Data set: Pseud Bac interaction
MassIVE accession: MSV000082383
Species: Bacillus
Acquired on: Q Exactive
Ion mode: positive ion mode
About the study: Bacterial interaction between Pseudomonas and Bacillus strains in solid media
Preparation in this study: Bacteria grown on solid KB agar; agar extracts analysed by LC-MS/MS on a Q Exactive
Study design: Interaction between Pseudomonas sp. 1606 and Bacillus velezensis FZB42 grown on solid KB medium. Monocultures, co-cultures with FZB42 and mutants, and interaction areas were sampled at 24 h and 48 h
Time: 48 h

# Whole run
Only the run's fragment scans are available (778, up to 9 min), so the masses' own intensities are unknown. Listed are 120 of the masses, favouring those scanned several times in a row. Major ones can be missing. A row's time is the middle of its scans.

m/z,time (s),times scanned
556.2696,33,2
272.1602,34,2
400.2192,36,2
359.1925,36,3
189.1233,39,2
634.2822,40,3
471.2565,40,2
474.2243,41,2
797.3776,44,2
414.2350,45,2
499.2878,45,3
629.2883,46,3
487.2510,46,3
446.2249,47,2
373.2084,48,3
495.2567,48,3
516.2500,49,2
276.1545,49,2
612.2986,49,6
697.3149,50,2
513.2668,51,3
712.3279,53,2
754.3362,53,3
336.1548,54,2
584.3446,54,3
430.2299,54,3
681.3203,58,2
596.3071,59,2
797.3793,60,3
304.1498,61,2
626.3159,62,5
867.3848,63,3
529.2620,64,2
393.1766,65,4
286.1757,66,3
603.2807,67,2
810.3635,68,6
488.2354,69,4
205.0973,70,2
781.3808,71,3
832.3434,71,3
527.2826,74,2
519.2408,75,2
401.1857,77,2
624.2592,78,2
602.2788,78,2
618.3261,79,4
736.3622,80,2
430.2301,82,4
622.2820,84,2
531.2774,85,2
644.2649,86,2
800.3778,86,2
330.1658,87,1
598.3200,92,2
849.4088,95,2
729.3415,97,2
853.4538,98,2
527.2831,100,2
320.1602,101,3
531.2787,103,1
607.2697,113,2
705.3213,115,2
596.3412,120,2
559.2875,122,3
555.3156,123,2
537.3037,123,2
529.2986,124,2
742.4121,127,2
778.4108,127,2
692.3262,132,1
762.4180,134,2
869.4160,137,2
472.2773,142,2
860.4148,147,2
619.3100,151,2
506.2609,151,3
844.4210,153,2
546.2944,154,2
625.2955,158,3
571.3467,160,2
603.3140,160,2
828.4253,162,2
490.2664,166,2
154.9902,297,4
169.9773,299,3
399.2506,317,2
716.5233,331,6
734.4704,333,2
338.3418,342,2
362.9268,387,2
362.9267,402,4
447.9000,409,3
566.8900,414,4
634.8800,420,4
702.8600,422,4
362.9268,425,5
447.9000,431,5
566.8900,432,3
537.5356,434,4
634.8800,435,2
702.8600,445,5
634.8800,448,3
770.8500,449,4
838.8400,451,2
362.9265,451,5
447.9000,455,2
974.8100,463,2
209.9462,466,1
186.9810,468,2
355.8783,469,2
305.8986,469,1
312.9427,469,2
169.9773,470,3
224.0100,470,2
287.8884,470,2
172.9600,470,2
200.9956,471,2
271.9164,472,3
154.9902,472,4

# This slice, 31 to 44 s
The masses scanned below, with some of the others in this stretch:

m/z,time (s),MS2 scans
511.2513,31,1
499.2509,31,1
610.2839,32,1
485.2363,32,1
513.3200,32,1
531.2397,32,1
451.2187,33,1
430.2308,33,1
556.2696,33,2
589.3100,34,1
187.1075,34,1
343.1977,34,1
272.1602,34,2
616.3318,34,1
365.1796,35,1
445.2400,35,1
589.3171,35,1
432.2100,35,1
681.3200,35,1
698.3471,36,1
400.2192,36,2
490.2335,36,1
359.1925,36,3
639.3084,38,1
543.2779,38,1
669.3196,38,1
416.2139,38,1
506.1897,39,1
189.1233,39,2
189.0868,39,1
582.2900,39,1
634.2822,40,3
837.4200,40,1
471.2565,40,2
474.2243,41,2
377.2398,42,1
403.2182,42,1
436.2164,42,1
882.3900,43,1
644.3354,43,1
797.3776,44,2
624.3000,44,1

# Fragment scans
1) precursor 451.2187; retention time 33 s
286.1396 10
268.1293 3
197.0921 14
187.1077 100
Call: Ion formula probably C21H31N4O7+.
Peak assignments:
  m/z 187.1077 C8H15N2O3+
  m/z 197.0921 C9H13N2O3+
  m/z 286.1396 C12H20N3O5+

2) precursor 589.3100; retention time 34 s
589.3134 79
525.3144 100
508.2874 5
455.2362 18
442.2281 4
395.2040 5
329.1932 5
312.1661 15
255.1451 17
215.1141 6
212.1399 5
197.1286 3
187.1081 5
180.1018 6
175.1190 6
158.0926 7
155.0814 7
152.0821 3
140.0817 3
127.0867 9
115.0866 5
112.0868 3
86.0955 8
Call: Ion formula probably C24H45N8O7S+.
Peak assignments:
  m/z 86.0955 C5H12N+
  m/z 115.0866 C5H11N2O+
  m/z 158.0926 C6H12N3O2+
  m/z 175.1190 C6H15N4O2+
  m/z 187.1081 C8H15N2O3+
  m/z 212.1399 C10H18N3O2+
  m/z 215.1141 C8H15N4O3+
  m/z 312.1661 C13H22N5O4+
  m/z 395.2040 C17H27N6O5+
  m/z 455.2362 C18H31N8O6+
  m/z 508.2874 C23H38N7O6+
  m/z 525.3144 C23H41N8O6+ loss of CH4OS
  m/z 589.3134 C24H45N8O7S+ precursor

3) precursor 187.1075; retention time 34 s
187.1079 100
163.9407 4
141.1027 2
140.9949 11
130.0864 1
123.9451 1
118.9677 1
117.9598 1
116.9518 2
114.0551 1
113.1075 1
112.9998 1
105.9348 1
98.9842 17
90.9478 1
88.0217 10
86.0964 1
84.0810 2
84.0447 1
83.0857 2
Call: Composition C8H15N2O3+; not identified further. May be an in-source fragment.

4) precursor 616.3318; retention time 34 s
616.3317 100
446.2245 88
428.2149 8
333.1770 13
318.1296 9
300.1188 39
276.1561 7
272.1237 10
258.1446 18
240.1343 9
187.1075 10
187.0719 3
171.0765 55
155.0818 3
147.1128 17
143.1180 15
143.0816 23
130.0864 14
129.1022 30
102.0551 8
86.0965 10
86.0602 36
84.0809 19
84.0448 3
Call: Low-mass fragments fit 171.0765 C7H11N2O3+, 147.1128 C6H15N2O2+, 143.1180 C7H15N2O+, 143.0816 C6H11N2O2+, 130.0864 C6H12NO2+, 129.1022 C6H13N2O+, 102.0551 C4H8NO2+, 86.0965 C5H12N+, 86.0602 C4H8NO+, 84.0809 C5H10N+. Often a marker: 84.0809 (lysine or pipecolate immonium); isomers are possible.

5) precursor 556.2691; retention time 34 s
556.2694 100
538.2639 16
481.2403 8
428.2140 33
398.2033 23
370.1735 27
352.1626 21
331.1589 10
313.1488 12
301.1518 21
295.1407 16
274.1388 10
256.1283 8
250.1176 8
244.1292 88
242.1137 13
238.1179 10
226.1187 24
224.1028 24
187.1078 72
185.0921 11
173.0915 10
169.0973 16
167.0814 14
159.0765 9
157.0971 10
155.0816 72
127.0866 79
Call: Low-mass fragments fit 173.0915 C7H13N2O3+, 169.0973 C8H13N2O2+, 159.0765 C6H11N2O3+, 157.0971 C7H13N2O2+. Formula candidates: C26H42N3O8S+, score 0.12.

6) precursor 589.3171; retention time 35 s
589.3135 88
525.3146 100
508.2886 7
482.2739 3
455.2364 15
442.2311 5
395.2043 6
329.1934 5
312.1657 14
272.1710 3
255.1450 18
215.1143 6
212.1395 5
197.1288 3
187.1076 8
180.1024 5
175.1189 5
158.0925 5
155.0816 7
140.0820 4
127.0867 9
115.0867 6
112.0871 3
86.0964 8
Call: Low-mass fragments fit 158.0925 C6H12N3O2+, 115.0867 C5H11N2O+, 86.0964 C5H12N+.

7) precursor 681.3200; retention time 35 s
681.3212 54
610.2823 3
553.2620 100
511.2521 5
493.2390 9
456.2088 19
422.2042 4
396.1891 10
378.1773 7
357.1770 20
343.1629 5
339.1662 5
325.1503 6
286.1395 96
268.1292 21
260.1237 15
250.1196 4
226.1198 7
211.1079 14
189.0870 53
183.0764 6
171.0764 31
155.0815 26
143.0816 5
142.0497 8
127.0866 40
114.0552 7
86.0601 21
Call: Likely formula C29H44N8O11 ([M+H]+, ion C29H45N8O11+).
Peak assignments:
  m/z 86.0601 C4H8NO+
  m/z 114.0552 C5H8NO2+
  m/z 142.0497 C6H8NO3+
  m/z 143.0816 C6H11N2O2+
  m/z 171.0764 C7H11N2O3+
  m/z 183.0764 C8H11N2O3+
  m/z 189.0870 C7H13N2O4+
  m/z 211.1079 C10H15N2O3+
  m/z 250.1196 C12H16N3O3+
  m/z 260.1237 C10H18N3O5+
  m/z 268.1292 C12H18N3O4+
  m/z 286.1395 C12H20N3O5+
  m/z 396.1891 C17H26N5O6+
  m/z 456.2088 C19H30N5O8+
  m/z 553.2620 C24H37N6O9+
  m/z 681.3212 C29H45N8O11+ precursor

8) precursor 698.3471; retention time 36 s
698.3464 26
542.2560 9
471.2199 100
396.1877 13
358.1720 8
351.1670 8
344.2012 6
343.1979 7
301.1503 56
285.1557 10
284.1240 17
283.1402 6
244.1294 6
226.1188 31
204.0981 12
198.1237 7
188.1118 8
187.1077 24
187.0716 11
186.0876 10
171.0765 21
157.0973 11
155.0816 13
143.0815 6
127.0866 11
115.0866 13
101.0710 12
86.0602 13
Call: Comes out with scan 7, and the two masses fit one molecule, C29H44N8O11, as [M+H]+ there and [M+NH4]+ here. So this ion is probably C29H48N9O11+.
Peak assignments:
  m/z 86.0602 C4H8NO+
  m/z 101.0710 C4H9N2O+
  m/z 115.0866 C5H11N2O+
  m/z 143.0815 C6H11N2O2+
  m/z 157.0973 C7H13N2O2+
  m/z 171.0765 C7H11N2O3+
  m/z 186.0876 C7H12N3O3+
  m/z 187.0716 C7H11N2O4+
  m/z 187.1077 C8H15N2O3+
  m/z 198.1237 C9H16N3O2+
  m/z 204.0981 C7H14N3O4+
  m/z 226.1188 C10H16N3O3+
  m/z 244.1294 C10H18N3O4+
  m/z 284.1240 C12H18N3O5+
  m/z 471.2199 C19H31N6O8+
  m/z 542.2560 C22H36N7O9+
  m/z 698.3464 C29H48N9O11+ precursor

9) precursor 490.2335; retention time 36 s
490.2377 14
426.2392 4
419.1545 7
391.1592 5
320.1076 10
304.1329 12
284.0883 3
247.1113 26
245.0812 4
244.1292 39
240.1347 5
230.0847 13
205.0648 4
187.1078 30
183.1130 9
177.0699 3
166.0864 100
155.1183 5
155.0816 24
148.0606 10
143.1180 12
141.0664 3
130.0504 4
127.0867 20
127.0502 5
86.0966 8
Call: Low-mass fragments fit 155.1183 C8H15N2O+, 143.1180 C7H15N2O+, 86.0966 C5H12N+. Formula candidates: C28H32N3O5+, score 0.25; C20H36N5O7S+, score 0.11.

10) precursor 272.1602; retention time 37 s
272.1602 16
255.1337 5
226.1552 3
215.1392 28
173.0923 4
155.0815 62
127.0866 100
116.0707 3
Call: Composition C12H22N3O4+; not identified further.
Peak assignments:
  m/z 173.0923 C7H13N2O3+ loss of C5H9NO
  m/z 215.1392 C10H19N2O3+ loss of C2H3NO
  m/z 255.1337 C12H19N2O4+ loss of NH3
  m/z 272.1602 C12H22N3O4+ precursor

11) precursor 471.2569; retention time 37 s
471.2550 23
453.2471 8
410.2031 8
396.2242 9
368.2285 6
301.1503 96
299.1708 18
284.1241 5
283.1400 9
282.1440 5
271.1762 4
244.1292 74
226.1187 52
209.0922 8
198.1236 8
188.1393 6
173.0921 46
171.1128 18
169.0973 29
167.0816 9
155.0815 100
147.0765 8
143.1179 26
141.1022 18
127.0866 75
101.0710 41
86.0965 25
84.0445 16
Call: Composition C20H35N6O7+; not identified further. This ion alone may not settle the call.
Peak assignments:
  m/z 84.0445 C4H6NO+
  m/z 86.0965 C5H12N+
  m/z 101.0710 C4H9N2O+
  m/z 141.1022 C7H13N2O+
  m/z 143.1179 C7H15N2O+
  m/z 147.0765 C5H11N2O3+
  m/z 167.0816 C8H11N2O2+
  m/z 169.0973 C8H13N2O2+
  m/z 171.1128 C8H15N2O2+
  m/z 173.0921 C7H13N2O3+
  m/z 188.1393 C8H18N3O2+
  m/z 198.1236 C9H16N3O2+
  m/z 209.0922 C10H13N2O3+
  m/z 226.1187 C10H16N3O3+
  m/z 244.1292 C10H18N3O4+
  m/z 282.1440 C13H20N3O4+
  m/z 283.1400 C12H19N4O4+
  m/z 284.1241 C12H18N3O5+
  m/z 299.1708 C13H23N4O4+
  m/z 301.1503 C12H21N4O5+
  m/z 368.2285 C17H30N5O4+
  m/z 396.2242 C18H30N5O5+ loss of C2H5NO2
  m/z 410.2031 C18H28N5O6+ loss of C2H7NO
  m/z 453.2471 C20H33N6O6+ loss of H2O
  m/z 471.2550 C20H35N6O7+ precursor

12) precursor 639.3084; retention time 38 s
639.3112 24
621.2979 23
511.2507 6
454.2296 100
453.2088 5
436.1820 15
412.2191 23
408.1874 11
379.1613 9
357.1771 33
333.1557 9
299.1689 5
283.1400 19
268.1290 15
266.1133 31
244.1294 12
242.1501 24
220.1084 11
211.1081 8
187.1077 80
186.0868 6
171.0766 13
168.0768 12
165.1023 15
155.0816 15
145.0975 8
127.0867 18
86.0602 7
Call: Likely formula C27H42N8O10 ([M+H]+, ion C27H43N8O10+). Class: Polypeptides. This scan alone may not settle the call.
Possible structures for C27H42N8O10 [M+H]+ (probability):
  0.12 CC(NC(=O)CNC(=O)C(C)NC(=O)C1CCCN1C(=O)CNC(=O)C1CC(O)CN1C(=O)C1CCCN1C(=O)CN)C(=O)O (in silico)
  0.88 not listed
Peak assignments:
  m/z 86.0602 C4H8NO+
  m/z 145.0975 C6H13N2O2+
  m/z 165.1023 C9H13N2O+
  m/z 168.0768 C7H10N3O2+
  m/z 171.0766 C7H11N2O3+
  m/z 186.0868 C7H12N3O3+
  m/z 187.1077 C8H15N2O3+
  m/z 211.1081 C10H15N2O3+
  m/z 220.1084 C11H14N3O2+
  m/z 242.1501 C11H20N3O3+
  m/z 244.1294 C10H18N3O4+
  m/z 266.1133 C12H16N3O4+
  m/z 268.1290 C12H18N3O4+
  m/z 436.1820 C19H26N5O7+
  m/z 453.2088 C19H29N6O7+
  m/z 454.2296 C20H32N5O7+
  m/z 511.2507 C22H35N6O8+
  m/z 621.2979 C27H41N8O9+ loss of H2O
  m/z 639.3112 C27H43N8O10+ precursor

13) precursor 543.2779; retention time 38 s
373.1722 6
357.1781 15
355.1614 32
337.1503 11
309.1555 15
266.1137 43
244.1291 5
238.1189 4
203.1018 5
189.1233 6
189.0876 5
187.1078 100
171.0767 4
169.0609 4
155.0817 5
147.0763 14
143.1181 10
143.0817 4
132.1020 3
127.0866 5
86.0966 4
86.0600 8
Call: Ion formula probably C23H39N6O9+. This spectrum alone may not be enough to confirm it.
Peak assignments:
  m/z 86.0600 C4H8NO+
  m/z 143.1181 C7H15N2O+
  m/z 147.0763 C5H11N2O3+
  m/z 171.0767 C7H11N2O3+
  m/z 187.1078 C8H15N2O3+
  m/z 189.1233 C8H17N2O3+
  m/z 238.1189 C11H16N3O3+
  m/z 244.1291 C10H18N3O4+
  m/z 266.1137 C12H16N3O4+
  m/z 355.1614 C15H23N4O6+
  m/z 357.1781 C15H25N4O6+
  m/z 373.1722 C15H25N4O7+

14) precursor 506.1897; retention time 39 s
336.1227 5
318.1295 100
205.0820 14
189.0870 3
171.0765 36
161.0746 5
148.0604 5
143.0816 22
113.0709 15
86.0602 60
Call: Low-mass fragments fit 171.0765 C7H11N2O3+, 143.0816 C6H11N2O2+, 113.0709 C5H9N2O+, 86.0602 C4H8NO+. Formula candidates: C25H29N3NaO7+, score 0.11.

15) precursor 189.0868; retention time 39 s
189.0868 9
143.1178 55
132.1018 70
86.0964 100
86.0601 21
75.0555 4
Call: Likely formula C7H12N2O4 ([M+H]+, ion C7H13N2O4+). Some main peaks are unassigned, so the spectrum may be mixed.

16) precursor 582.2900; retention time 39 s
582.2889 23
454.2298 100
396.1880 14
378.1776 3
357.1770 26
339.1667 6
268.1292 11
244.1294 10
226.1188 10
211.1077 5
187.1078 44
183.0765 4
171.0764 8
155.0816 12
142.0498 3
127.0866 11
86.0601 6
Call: Likely formula C25H39N7O9 ([M+H]+, ion C25H40N7O9+).
Peak assignments:
  m/z 86.0601 C4H8NO+
  m/z 171.0764 C7H11N2O3+
  m/z 183.0765 C8H11N2O3+
  m/z 187.1078 C8H15N2O3+
  m/z 211.1077 C10H15N2O3+
  m/z 226.1188 C10H16N3O3+
  m/z 244.1294 C10H18N3O4+
  m/z 268.1292 C12H18N3O4+
  m/z 357.1770 C15H25N4O6+
  m/z 396.1880 C17H26N5O6+
  m/z 454.2298 C20H32N5O7+
  m/z 582.2889 C25H40N7O9+ precursor

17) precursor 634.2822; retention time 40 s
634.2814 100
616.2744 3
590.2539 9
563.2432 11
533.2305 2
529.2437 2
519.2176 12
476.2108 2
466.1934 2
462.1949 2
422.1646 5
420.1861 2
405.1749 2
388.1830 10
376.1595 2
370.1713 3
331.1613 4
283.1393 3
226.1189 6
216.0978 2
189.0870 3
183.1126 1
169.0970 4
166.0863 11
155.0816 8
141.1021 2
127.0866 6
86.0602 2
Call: Likely formula C26H41N7O10 ([M+Na]+, ion C26H41N7NaO10+). This ion alone may not settle the call.
Peak assignments:
  m/z 86.0602 C4H8NO+
  m/z 141.1021 C7H13N2O+
  m/z 166.0863 C9H12NO2+
  m/z 169.0970 C8H13N2O2+
  m/z 183.1126 C9H15N2O2+
  m/z 226.1189 C10H16N3O3+
  m/z 519.2176 C21H32N6NaO8+
  m/z 563.2432 C23H36N6NaO9+ loss of C3H5NO
  m/z 590.2539 C24H37N7NaO9+ loss of C2H4O
  m/z 634.2814 C26H41N7NaO10+ precursor

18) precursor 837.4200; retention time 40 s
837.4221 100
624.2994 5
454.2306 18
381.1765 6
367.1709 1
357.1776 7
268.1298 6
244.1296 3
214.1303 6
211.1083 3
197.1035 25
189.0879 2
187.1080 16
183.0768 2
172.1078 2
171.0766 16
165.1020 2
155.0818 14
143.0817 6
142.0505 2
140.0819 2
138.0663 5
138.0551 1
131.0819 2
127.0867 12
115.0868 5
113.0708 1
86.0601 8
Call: Low-mass fragments fit 172.1078 C7H14N3O2+, 171.0766 C7H11N2O3+, 143.0817 C6H11N2O2+, 142.0505 C6H8NO3+, 140.0819 C6H10N3O+, 138.0663 C6H8N3O+, 138.0551 C7H8NO2+, 131.0819 C5H11N2O2+, 115.0868 C5H11N2O+, 86.0601 C4H8NO+.

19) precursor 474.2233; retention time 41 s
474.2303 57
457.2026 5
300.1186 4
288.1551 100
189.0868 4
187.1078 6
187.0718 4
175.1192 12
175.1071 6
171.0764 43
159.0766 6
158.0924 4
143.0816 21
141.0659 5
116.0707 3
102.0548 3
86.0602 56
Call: Formula candidates: C24H32N3O7+, score 0.68. If right, neutral C24H31N3O7, [M+H]+. If C24H32N3O7+: fragment formulas: 288.1551 C12H22N3O5+, 187.1078 C8H15N2O3+, 175.1071 C7H15N2O3+, 171.0764 C7H11N2O3+, 159.0766 C6H11N2O3+, 143.0816 C6H11N2O2+, 141.0659 C6H9N2O2+, 86.0602 C4H8NO+.

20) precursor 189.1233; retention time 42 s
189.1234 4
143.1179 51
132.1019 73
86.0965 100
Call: Composition C8H17N2O3+; not identified further.
Peak assignments:
  m/z 86.0965 C5H12N+
  m/z 132.1019 C6H14NO2+ loss of C2H3NO
  m/z 143.1179 C7H15N2O+ loss of CH2O2
  m/z 189.1234 C8H17N2O3+ precursor

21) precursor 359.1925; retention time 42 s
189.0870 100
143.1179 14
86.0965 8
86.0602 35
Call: Likely formula C15H26N4O6 ([M+H]+, ion C15H27N4O6+).
Possible structures for C15H26N4O6 [M+H]+ (probability):
  0.10 CC(C)CC(NC(=O)CN)C(=O)N1CC(O)CC1C(=O)NCC(=O)O (in silico)
  0.04 CCC(C)C(NC(=O)CN)C(=O)N1CC(O)CC1C(=O)NCC(=O)O (in silico)
  0.86 not listed
Peak assignments:
  m/z 86.0602 C4H8NO+
  m/z 86.0965 C5H12N+
  m/z 143.1179 C7H15N2O+
  m/z 189.0870 C7H13N2O4+

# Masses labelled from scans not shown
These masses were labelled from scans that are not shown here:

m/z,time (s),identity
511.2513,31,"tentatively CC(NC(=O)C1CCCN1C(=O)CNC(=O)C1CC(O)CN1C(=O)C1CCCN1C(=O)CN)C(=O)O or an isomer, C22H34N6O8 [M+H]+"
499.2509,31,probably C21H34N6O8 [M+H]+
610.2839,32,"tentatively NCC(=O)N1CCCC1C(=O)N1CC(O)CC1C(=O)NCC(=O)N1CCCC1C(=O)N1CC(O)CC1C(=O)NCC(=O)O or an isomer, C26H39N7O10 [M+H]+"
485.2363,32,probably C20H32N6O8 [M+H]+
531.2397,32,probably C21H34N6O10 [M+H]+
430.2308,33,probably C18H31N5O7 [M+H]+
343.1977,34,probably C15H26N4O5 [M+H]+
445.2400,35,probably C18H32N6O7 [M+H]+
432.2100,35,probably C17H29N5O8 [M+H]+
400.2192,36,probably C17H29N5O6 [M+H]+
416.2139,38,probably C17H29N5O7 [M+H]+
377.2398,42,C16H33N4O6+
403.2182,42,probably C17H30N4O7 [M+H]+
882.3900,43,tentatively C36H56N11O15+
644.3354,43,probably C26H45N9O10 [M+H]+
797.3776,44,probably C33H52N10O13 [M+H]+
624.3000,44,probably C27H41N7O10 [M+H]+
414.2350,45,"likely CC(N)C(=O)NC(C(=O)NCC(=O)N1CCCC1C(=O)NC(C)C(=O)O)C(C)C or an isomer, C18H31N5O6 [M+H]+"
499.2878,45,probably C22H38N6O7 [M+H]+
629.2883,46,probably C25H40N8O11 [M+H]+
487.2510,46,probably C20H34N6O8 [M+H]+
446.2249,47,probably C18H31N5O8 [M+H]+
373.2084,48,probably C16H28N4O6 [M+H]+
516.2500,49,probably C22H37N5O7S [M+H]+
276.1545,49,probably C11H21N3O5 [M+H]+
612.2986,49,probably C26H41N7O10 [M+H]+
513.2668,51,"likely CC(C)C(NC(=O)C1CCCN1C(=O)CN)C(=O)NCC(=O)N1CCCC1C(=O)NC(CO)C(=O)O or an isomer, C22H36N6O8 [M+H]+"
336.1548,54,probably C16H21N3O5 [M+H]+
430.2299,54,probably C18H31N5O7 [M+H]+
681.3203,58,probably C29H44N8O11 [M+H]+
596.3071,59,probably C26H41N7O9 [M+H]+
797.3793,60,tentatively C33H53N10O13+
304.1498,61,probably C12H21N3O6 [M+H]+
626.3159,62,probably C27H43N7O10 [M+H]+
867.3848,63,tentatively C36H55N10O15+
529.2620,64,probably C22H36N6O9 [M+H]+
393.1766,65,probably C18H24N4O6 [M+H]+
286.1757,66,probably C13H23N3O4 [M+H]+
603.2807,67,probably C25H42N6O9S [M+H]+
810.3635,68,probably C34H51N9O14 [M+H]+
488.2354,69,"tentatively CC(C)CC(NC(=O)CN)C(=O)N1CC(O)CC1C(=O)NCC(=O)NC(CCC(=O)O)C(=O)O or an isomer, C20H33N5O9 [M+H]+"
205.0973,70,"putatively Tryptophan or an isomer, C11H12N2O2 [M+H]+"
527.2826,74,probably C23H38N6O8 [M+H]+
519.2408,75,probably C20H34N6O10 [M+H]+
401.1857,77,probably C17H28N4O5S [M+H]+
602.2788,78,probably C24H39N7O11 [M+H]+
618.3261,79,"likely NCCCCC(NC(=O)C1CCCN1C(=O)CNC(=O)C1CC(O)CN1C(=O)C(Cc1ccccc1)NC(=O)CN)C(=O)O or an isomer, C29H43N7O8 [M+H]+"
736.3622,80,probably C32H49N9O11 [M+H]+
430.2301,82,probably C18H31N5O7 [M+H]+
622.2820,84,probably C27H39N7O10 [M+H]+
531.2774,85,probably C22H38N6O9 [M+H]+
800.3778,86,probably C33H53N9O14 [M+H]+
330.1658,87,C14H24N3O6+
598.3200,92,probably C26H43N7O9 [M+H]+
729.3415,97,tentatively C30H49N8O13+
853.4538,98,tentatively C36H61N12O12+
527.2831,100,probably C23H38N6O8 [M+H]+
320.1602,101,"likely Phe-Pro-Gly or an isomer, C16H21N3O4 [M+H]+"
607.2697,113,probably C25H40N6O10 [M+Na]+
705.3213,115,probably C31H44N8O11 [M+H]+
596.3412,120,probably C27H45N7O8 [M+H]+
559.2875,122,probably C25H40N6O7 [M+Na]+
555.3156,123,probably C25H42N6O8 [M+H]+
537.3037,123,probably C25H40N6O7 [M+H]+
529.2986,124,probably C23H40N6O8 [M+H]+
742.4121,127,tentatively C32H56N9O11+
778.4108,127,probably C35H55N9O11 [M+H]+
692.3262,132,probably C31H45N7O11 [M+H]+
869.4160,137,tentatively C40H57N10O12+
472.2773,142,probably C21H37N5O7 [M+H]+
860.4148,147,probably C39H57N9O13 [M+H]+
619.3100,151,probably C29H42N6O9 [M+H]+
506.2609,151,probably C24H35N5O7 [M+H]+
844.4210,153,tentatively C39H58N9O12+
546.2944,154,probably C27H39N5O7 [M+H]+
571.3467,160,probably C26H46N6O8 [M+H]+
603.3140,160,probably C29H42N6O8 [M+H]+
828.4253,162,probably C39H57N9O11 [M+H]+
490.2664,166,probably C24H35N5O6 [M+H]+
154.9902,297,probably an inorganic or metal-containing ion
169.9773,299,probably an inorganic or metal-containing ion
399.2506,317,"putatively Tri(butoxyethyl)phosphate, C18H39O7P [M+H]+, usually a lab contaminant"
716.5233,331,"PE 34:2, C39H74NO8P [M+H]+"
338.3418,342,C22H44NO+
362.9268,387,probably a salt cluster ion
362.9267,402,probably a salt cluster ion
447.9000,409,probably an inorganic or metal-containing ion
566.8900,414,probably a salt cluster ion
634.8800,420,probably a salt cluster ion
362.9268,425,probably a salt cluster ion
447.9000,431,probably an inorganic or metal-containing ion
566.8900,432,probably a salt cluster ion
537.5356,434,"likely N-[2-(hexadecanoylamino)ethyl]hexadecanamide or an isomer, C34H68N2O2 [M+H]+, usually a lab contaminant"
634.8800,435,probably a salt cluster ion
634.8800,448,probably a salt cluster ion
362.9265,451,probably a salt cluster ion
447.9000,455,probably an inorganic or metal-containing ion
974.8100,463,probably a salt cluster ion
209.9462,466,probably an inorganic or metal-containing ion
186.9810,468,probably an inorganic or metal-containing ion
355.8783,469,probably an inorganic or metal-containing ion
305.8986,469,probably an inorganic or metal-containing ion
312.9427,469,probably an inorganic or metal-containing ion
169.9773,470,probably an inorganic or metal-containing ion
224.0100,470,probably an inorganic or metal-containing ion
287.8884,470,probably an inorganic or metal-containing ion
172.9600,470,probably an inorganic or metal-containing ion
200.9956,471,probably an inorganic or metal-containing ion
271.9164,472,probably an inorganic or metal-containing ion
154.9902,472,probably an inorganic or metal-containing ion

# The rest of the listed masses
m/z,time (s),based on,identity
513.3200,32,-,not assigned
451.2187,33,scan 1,tentatively C21H31N4O7+
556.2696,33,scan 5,not assigned
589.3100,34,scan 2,tentatively C24H45N8O7S+
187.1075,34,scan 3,probably C8H15N2O3+
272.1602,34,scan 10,C12H22N3O4+
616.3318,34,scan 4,not assigned
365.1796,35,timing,probably [M+Na]+ of the molecule that gives 343.1977 (C15H26N4O5)
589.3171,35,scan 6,not assigned
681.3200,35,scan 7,probably C29H44N8O11 [M+H]+
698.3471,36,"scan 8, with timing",probably [M+NH4]+ of the molecule that gives 681.3200 (C29H44N8O11)
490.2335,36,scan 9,not assigned
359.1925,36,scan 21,probably C15H26N4O6 [M+H]+
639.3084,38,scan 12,probably C27H42N8O10 [M+H]+
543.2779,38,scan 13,tentatively C23H39N6O9+
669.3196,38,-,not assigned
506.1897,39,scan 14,not assigned
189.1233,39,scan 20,C8H17N2O3+
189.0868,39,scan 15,probably C7H12N2O4 [M+H]+ (the spectrum may be mixed)
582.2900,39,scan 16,probably C25H39N7O9 [M+H]+
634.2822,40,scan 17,probably C26H41N7O10 [M+Na]+
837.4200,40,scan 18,not assigned
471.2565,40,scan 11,probably C20H35N6O7+
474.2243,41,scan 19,not assigned
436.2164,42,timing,probably [M+Na]+ of the molecule that gives 414.2350 (C18H31N5O6)
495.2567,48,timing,probably [M+H-H2O]+ of the molecule that gives 513.2668 (C22H36N6O8)
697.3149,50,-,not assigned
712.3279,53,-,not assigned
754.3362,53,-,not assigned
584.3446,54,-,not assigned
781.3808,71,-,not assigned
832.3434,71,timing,probably [M+Na]+ of the molecule that gives 810.3635 (C34H51N9O14)
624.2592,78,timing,probably [M+Na]+ of the molecule that gives 602.2788 (C24H39N7O11)
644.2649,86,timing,probably [M+Na]+ of the molecule that gives 622.2820 (C27H39N7O10)
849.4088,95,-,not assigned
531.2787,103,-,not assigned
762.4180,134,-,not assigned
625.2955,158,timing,probably [M+Na]+ of the molecule that gives 603.3140 (C29H42N6O8)
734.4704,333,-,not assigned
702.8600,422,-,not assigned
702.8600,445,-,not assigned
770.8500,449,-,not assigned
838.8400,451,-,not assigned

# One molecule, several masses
- At 34 s, 2 masses probably come from one molecule, C15H26N4O5: 343.1977 [M+H]+ and 365.1796 [M+Na]+.
- At 35 s, 2 masses probably come from one molecule, C29H44N8O11: 681.3200 [M+H]+ and 698.3471 [M+NH4]+.
- At 45 s, 2 masses probably come from one molecule, likely CC(N)C(=O)NC(C(=O)NCC(=O)N1CCCC1C(=O)NC(C)C(=O)O)C(C)C or an isomer (C18H31N5O6): 414.2350 [M+H]+ and 436.2164 [M+Na]+.
- At 51 s, 2 masses probably come from one molecule, likely CC(C)C(NC(=O)C1CCCN1C(=O)CN)C(=O)NCC(=O)N1CCCC1C(=O)NC(CO)C(=O)O or an isomer (C22H36N6O8): 513.2668 [M+H]+ and 495.2567 [M+H-H2O]+.
- At 68 s, 2 masses probably come from one molecule, C34H51N9O14: 810.3635 [M+H]+ and 832.3434 [M+Na]+.
- At 78 s, 2 masses probably come from one molecule, C24H39N7O11: 602.2788 [M+H]+ and 624.2592 [M+Na]+.
- At 84 s, 2 masses probably come from one molecule, C27H39N7O10: 622.2820 [M+H]+ and 644.2649 [M+Na]+.
- At 160 s, 2 masses probably come from one molecule, C29H42N6O8: 603.3140 [M+H]+ and 625.2955 [M+Na]+.